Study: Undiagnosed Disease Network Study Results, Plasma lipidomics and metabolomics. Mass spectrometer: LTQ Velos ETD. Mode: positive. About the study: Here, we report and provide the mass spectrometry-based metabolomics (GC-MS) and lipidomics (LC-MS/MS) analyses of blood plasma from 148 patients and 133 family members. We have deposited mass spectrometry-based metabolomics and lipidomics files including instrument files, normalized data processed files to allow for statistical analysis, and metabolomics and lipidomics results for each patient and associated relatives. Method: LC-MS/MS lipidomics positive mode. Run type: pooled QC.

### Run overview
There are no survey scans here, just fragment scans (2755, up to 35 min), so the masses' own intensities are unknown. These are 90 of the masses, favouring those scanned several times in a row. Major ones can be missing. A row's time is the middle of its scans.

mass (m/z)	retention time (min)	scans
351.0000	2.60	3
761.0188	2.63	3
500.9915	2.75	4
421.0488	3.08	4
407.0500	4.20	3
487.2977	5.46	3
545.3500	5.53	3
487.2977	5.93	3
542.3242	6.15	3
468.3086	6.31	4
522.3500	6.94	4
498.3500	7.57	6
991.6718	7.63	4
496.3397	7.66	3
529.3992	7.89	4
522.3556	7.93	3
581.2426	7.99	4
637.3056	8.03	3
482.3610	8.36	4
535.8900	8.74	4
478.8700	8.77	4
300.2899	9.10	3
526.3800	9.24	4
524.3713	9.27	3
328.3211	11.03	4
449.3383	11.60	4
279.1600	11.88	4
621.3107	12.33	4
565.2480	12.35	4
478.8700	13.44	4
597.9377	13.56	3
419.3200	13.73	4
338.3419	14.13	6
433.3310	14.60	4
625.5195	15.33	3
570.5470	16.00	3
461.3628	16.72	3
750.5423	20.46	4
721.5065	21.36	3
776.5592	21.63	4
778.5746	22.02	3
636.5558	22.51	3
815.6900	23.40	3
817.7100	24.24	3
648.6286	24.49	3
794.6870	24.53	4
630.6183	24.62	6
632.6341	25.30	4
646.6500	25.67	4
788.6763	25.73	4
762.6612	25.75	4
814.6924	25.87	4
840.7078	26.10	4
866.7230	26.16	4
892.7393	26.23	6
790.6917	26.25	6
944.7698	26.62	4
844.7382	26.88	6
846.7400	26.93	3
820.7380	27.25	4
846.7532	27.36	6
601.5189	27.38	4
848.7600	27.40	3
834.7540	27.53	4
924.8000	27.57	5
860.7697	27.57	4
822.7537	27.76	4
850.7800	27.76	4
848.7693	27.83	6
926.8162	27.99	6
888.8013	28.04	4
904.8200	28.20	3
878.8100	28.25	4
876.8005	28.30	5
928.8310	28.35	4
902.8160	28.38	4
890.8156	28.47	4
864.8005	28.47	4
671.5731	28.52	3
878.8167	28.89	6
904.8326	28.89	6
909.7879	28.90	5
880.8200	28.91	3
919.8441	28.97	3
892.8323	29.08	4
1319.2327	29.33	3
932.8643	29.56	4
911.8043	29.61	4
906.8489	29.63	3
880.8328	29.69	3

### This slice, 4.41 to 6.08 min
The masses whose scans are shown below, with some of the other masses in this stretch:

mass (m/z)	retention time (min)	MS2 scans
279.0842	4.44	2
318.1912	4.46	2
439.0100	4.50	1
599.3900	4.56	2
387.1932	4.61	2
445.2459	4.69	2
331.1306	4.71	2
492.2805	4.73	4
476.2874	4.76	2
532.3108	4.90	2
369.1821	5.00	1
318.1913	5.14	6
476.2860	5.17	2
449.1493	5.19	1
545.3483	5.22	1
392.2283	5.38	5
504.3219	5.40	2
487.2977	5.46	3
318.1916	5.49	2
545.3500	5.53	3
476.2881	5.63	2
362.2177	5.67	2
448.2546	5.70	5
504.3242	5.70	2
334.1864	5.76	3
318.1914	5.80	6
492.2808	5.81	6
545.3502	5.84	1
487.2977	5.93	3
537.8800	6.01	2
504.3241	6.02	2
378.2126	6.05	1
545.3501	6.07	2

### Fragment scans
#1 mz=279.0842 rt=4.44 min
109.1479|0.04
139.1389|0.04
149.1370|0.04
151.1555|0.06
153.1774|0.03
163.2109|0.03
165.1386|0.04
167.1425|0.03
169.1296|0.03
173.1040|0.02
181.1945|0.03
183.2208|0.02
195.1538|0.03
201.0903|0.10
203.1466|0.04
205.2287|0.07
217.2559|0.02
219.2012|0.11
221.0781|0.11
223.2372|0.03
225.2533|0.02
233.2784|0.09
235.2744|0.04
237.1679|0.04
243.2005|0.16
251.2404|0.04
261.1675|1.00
Tentative composition C18H15OS+. A better scan would help confirm this.

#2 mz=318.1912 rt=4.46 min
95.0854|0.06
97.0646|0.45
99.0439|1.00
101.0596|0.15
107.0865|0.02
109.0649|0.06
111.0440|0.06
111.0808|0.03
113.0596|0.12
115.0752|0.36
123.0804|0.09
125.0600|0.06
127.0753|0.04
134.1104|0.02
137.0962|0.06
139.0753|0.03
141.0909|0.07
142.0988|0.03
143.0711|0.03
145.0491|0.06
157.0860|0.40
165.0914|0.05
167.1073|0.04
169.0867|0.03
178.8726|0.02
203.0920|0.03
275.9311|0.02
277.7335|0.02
C15H28NO6+; most likely C15H24O6 as [M+NH4]+. No structure assigned. Confidence 0.93.
Peak formulas, by exact mass:
m/z 165.0914 C10H13O2+
m/z 157.0860 C8H13O3+
m/z 145.0491 C6H9O4+
m/z 141.0909 C8H13O2+
m/z 137.0962 C9H13O+
m/z 125.0600 C7H9O2+
m/z 123.0804 C8H11O+
m/z 115.0752 C6H11O2+
m/z 113.0596 C6H9O2+
m/z 111.0440 C6H7O2+
m/z 109.0649 C7H9O+
m/z 101.0596 C5H9O2+
m/z 99.0439 C5H7O2+
m/z 97.0646 C6H9O+
m/z 95.0854 C7H11+

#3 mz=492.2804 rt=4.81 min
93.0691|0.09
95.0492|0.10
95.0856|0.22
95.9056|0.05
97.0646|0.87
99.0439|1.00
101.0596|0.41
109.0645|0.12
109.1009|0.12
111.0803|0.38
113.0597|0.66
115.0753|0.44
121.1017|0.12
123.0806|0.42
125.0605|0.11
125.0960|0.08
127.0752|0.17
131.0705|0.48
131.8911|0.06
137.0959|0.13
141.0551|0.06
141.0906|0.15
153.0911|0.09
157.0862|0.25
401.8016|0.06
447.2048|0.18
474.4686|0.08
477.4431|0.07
Ion formula C23H42NO10+; adduct and structure open. Confidence 0.95.
Peak formulas, by exact mass:
m/z 157.0862 C8H13O3+
m/z 153.0911 C9H13O2+
m/z 141.0906 C8H13O2+
m/z 141.0551 C7H9O3+
m/z 137.0959 C9H13O+
m/z 131.0705 C6H11O3+
m/z 127.0752 C7H11O2+
m/z 125.0960 C8H13O+
m/z 125.0605 C7H9O2+
m/z 123.0806 C8H11O+
m/z 121.1017 C9H13+
m/z 115.0753 C6H11O2+
m/z 113.0597 C6H9O2+
m/z 111.0803 C7H11O+
m/z 109.1009 C8H13+
m/z 109.0645 C7H9O+
m/z 101.0596 C5H9O2+
m/z 99.0439 C5H7O2+
m/z 97.0646 C6H9O+
m/z 95.0856 C7H11+
m/z 95.0492 C6H7O+
m/z 93.0691 C7H9+

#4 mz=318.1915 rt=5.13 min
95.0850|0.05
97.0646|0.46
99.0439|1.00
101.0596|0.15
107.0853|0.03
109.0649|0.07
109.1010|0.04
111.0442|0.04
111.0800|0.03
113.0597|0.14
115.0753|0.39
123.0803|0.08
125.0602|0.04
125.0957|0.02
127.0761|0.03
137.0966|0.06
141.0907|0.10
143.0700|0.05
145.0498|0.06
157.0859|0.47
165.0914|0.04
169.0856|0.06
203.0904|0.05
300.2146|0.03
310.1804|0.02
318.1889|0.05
C15H28NO6+; most likely C15H24O6 as [M+NH4]+. No structure assigned. Confidence 0.93.
Peak formulas, by exact mass:
m/z 318.1889 C15H28NO6+ (precursor)
m/z 169.0856 C9H13O3+
m/z 165.0914 C10H13O2+
m/z 157.0859 C8H13O3+
m/z 145.0498 C6H9O4+
m/z 143.0700 C7H11O3+
m/z 141.0907 C8H13O2+
m/z 137.0966 C9H13O+
m/z 123.0803 C8H11O+
m/z 115.0753 C6H11O2+
m/z 113.0597 C6H9O2+
m/z 109.1010 C8H13+
m/z 109.0649 C7H9O+
m/z 101.0596 C5H9O2+
m/z 99.0439 C5H7O2+
m/z 97.0646 C6H9O+
m/z 95.0850 C7H11+

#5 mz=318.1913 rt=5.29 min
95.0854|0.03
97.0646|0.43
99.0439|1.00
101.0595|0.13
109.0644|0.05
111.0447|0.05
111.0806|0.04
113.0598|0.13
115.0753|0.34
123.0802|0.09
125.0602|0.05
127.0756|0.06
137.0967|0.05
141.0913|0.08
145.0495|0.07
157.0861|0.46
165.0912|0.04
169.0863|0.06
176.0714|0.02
Ion formula C15H28NO6+; adduct and structure open. Confidence 0.99.
Peak formulas, by exact mass:
m/z 169.0863 C9H13O3+
m/z 157.0861 C8H13O3+
m/z 145.0495 C6H9O4+
m/z 141.0913 C8H13O2+
m/z 137.0967 C9H13O+
m/z 127.0756 C7H11O2+
m/z 125.0602 C7H9O2+
m/z 123.0802 C8H11O+
m/z 115.0753 C6H11O2+
m/z 113.0598 C6H9O2+
m/z 111.0447 C6H7O2+
m/z 109.0644 C7H9O+
m/z 101.0595 C5H9O2+
m/z 99.0439 C5H7O2+
m/z 97.0646 C6H9O+

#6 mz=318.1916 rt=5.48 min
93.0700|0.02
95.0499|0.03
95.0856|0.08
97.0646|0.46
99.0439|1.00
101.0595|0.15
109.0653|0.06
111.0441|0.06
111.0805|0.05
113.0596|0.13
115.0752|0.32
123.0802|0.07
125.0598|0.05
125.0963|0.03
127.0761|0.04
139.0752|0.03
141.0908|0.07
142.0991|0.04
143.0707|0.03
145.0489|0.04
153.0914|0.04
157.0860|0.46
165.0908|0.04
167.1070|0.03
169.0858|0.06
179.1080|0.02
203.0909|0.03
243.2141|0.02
C15H28NO6+; most likely C15H24O6 as [M+NH4]+. No structure assigned. Confidence 0.93.
Peak formulas, by exact mass:
m/z 169.0858 C9H13O3+
m/z 165.0908 C10H13O2+
m/z 157.0860 C8H13O3+
m/z 153.0914 C9H13O2+
m/z 141.0908 C8H13O2+
m/z 125.0598 C7H9O2+
m/z 123.0802 C8H11O+
m/z 115.0752 C6H11O2+
m/z 113.0596 C6H9O2+
m/z 111.0805 C7H11O+
m/z 111.0441 C6H7O2+
m/z 109.0653 C7H9O+
m/z 101.0595 C5H9O2+
m/z 99.0439 C5H7O2+
m/z 97.0646 C6H9O+
m/z 95.0856 C7H11+

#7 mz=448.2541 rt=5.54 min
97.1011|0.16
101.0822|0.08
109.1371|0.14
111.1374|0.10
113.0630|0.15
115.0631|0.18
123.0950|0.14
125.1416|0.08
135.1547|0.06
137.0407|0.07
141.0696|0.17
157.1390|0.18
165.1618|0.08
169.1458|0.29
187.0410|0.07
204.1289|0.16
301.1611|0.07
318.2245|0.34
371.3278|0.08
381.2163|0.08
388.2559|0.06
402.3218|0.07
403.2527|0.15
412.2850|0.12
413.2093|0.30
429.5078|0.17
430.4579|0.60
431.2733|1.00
Small ions: 141.0696 C11H9+, 101.0822 C3H9N4+, 97.1011 C7H13+. No formula scored well. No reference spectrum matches.

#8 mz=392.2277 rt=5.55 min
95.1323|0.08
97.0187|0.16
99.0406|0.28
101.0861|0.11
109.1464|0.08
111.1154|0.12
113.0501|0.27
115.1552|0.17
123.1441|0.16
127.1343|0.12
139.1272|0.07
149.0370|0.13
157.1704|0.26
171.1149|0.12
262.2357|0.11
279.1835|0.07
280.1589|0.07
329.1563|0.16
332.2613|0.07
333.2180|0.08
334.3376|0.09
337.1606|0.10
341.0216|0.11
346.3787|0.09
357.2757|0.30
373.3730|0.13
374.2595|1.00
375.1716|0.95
Small ions: 157.1704 C9H21N2+. No formula scored well. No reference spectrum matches.

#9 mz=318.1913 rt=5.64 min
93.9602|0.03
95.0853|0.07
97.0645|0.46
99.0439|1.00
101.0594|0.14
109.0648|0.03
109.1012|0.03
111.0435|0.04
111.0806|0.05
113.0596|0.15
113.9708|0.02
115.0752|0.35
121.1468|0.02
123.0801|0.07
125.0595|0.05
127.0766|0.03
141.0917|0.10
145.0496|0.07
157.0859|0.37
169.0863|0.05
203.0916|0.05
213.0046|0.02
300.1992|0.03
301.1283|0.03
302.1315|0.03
C15H28NO6+; most likely C15H24O6 as [M+NH4]+. No structure assigned. Confidence 0.93.
Peak formulas, by exact mass:
m/z 203.0916 C9H15O5+
m/z 169.0863 C9H13O3+
m/z 157.0859 C8H13O3+
m/z 145.0496 C6H9O4+
m/z 141.0917 C8H13O2+
m/z 125.0595 C7H9O2+
m/z 123.0801 C8H11O+
m/z 115.0752 C6H11O2+
m/z 113.0596 C6H9O2+
m/z 111.0806 C7H11O+
m/z 101.0594 C5H9O2+
m/z 99.0439 C5H7O2+
m/z 97.0645 C6H9O+
m/z 95.0853 C7H11+

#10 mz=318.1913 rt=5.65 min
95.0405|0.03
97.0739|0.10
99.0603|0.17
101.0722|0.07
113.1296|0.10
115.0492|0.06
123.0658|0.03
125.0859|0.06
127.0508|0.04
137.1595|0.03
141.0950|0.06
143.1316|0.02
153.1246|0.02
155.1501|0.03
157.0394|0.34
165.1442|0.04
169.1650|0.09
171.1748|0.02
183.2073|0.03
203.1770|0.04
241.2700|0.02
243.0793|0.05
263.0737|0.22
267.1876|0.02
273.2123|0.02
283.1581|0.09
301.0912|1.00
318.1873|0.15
Ion formula C15H28NO6+; adduct and structure open. A better scan would help confirm this. Some main peaks are unassigned, so the spectrum may be mixed.

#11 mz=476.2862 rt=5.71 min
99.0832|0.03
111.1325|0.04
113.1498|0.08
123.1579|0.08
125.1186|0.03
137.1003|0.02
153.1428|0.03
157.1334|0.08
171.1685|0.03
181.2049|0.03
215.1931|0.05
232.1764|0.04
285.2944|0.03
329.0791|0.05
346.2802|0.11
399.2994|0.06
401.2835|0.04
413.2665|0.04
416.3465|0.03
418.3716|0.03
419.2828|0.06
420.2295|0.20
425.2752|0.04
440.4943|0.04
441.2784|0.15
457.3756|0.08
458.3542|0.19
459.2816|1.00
Tentative composition C23H42NO9+. A better scan would help confirm this. Confidence 0.69.
Peak formulas, by exact mass:
m/z 459.2816 C23H41NO8+•

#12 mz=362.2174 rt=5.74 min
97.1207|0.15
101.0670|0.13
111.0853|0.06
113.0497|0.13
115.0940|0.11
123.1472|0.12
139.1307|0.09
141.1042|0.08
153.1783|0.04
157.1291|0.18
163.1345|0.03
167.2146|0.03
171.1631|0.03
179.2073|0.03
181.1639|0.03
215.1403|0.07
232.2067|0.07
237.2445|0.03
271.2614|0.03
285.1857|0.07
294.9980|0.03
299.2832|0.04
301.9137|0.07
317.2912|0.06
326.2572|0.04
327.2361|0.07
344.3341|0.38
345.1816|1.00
Ion formula C17H32NO7+; adduct and structure open. A better scan would help confirm this.

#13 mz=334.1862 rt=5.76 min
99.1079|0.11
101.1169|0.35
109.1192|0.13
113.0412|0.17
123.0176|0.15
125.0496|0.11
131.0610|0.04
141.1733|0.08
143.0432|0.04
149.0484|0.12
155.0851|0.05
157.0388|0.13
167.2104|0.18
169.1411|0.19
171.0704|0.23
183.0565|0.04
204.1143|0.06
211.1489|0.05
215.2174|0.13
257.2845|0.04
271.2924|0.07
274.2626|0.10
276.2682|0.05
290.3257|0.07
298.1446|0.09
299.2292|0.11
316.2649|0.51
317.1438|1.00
Ion formula C15H28NO7+; adduct and structure open. A better scan would help confirm this.

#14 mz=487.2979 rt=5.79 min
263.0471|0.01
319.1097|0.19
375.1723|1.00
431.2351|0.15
Tentatively CC(C)(C)c1cc2c(c(C(C)(C)C)c1)OP(=O)(O)Oc1c(cc(C(C)(C)C)cc1C(C)(C)C)C2 (C29H43O4P, [M+H]+). Confidence 0.54. Likely class: Organic phosphoric acids and derivatives.
Peak formulas, by exact mass:
m/z 431.2351 C25H36O4P+ (loss of C4H8)
m/z 375.1723 C21H28O4P+
m/z 319.1097 C17H20O4P+
Candidates for C29H43O4P [M+H]+, with the chance of each:
CC(C)(C)c1cc2c(c(C(C)(C)C)c1)OP(=O)(O)Oc1c(cc(C(C)(C)C)cc1C(C)(C)C)C2 (54%)
CC(C)(C)c1ccc2c(C(C)(C)C)c1Cc1c(C(C)(C)C)ccc(c1C(C)(C)C)OP(=O)(O)O2 (4%)
COP1(=O)Oc2c(cc(C(C)(C)C)cc2C(C)(C)C)-c2cc(C(C)(C)C)cc(C(C)(C)C)c2O1 (4%)
CC(C)(C)c1cc2c(c(C(C)(C)C)c1)Cc1c(cc(C(C)(C)C)cc1C(C)(C)C)OP(=O)(O)O2 (4%)
other (34%)

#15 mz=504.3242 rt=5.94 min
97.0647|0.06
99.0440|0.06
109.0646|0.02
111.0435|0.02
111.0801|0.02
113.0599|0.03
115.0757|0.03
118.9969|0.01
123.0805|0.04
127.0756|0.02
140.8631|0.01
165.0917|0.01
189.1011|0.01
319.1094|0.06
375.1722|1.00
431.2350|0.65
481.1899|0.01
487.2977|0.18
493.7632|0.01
Tentative composition C29H47NO4P+. Confidence 0.59.
Peak formulas, by exact mass:
m/z 487.2977 C29H44O4P+ (loss of NH3)
m/z 431.2350 C25H36O4P+ (loss of C4H11N)
m/z 375.1722 C21H28O4P+
m/z 319.1094 C17H20O4P+
m/z 97.0647 C6H9O+
Candidates for C29H43O4P [M+NH4]+, with the chance of each:
CC(C)(C)c1cc2c(c(C(C)(C)C)c1)OP(=O)(O)Oc1c(cc(C(C)(C)C)cc1C(C)(C)C)C2 (47%)
other (53%)

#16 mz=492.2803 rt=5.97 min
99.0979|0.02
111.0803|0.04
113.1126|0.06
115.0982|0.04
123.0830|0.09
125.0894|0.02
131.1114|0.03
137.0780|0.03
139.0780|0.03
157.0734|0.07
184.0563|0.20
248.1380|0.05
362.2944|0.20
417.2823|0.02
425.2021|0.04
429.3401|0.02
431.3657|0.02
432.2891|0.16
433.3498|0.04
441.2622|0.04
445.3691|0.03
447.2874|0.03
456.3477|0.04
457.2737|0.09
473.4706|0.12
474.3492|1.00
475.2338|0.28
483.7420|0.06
Ion formula C23H42NO10+; adduct and structure open. A better scan would help confirm this.

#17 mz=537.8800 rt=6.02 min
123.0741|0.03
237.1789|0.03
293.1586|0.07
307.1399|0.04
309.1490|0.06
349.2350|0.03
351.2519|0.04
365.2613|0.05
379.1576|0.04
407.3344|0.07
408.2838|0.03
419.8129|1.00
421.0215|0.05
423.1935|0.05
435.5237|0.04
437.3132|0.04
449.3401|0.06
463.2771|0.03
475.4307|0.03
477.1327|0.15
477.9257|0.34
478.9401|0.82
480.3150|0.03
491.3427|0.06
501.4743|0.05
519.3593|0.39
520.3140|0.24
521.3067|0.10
Likely inorganic or metal-containing ion. A better scan would help confirm this. Confidence 0.78.

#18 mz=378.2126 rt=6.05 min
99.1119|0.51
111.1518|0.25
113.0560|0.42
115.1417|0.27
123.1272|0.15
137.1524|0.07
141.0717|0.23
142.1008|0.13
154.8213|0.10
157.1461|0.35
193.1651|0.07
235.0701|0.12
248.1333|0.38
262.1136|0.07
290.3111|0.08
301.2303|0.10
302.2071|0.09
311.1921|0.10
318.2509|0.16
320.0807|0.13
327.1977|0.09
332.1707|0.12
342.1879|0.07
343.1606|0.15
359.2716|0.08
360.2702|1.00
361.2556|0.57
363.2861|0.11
Precursor loses C2H6O to 332.1707. No formula scored well. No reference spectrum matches.

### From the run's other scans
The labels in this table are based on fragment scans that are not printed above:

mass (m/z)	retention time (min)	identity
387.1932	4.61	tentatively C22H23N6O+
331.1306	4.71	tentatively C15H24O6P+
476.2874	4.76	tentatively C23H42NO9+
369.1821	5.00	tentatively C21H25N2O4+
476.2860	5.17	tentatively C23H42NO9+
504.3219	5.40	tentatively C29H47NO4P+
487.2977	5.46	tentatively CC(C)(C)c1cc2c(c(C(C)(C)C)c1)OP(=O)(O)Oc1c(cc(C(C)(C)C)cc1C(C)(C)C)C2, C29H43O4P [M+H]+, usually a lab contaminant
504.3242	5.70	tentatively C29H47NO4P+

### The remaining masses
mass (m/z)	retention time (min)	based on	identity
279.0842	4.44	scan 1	tentatively C18H15OS+
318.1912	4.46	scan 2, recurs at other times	probably C15H24O6 [M+NH4]+ (perhaps background, or a peak's tail)
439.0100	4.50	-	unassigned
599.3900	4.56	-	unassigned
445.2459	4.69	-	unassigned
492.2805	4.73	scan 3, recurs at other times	C23H42NO10+ (perhaps background, or a peak's tail)
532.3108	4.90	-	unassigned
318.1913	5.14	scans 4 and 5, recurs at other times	probably C15H24O6 [M+NH4]+ (perhaps background, or a peak's tail)
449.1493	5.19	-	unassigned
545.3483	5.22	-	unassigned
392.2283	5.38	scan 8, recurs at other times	unassigned (perhaps background, or a peak's tail)
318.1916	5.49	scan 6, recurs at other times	probably C15H24O6 [M+NH4]+ (perhaps background, or a peak's tail)
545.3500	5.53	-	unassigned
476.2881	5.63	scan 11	tentatively C23H42NO9+
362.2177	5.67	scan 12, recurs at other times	probably C17H32NO7+ (perhaps background, or a peak's tail)
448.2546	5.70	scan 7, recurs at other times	unassigned (perhaps background, or a peak's tail)
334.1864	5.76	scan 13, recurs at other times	probably C15H28NO7+ (perhaps background, or a peak's tail)
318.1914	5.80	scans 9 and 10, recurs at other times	probably C15H24O6 [M+NH4]+ (perhaps background, or a peak's tail)
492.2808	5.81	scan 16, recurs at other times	probably C23H42NO10+ (perhaps background, or a peak's tail)
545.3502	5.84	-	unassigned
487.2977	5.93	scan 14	tentatively CC(C)(C)c1cc2c(c(C(C)(C)C)c1)OP(=O)(O)Oc1c(cc(C(C)(C)C)cc1C(C)(C)C)C2, C29H43O4P [M+H]+, usually a lab contaminant
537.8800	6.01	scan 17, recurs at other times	probably an inorganic or metal-containing ion (perhaps background, or a peak's tail)
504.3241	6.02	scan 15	tentatively C29H47NO4P+
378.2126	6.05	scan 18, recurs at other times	unassigned (perhaps background, or a peak's tail)
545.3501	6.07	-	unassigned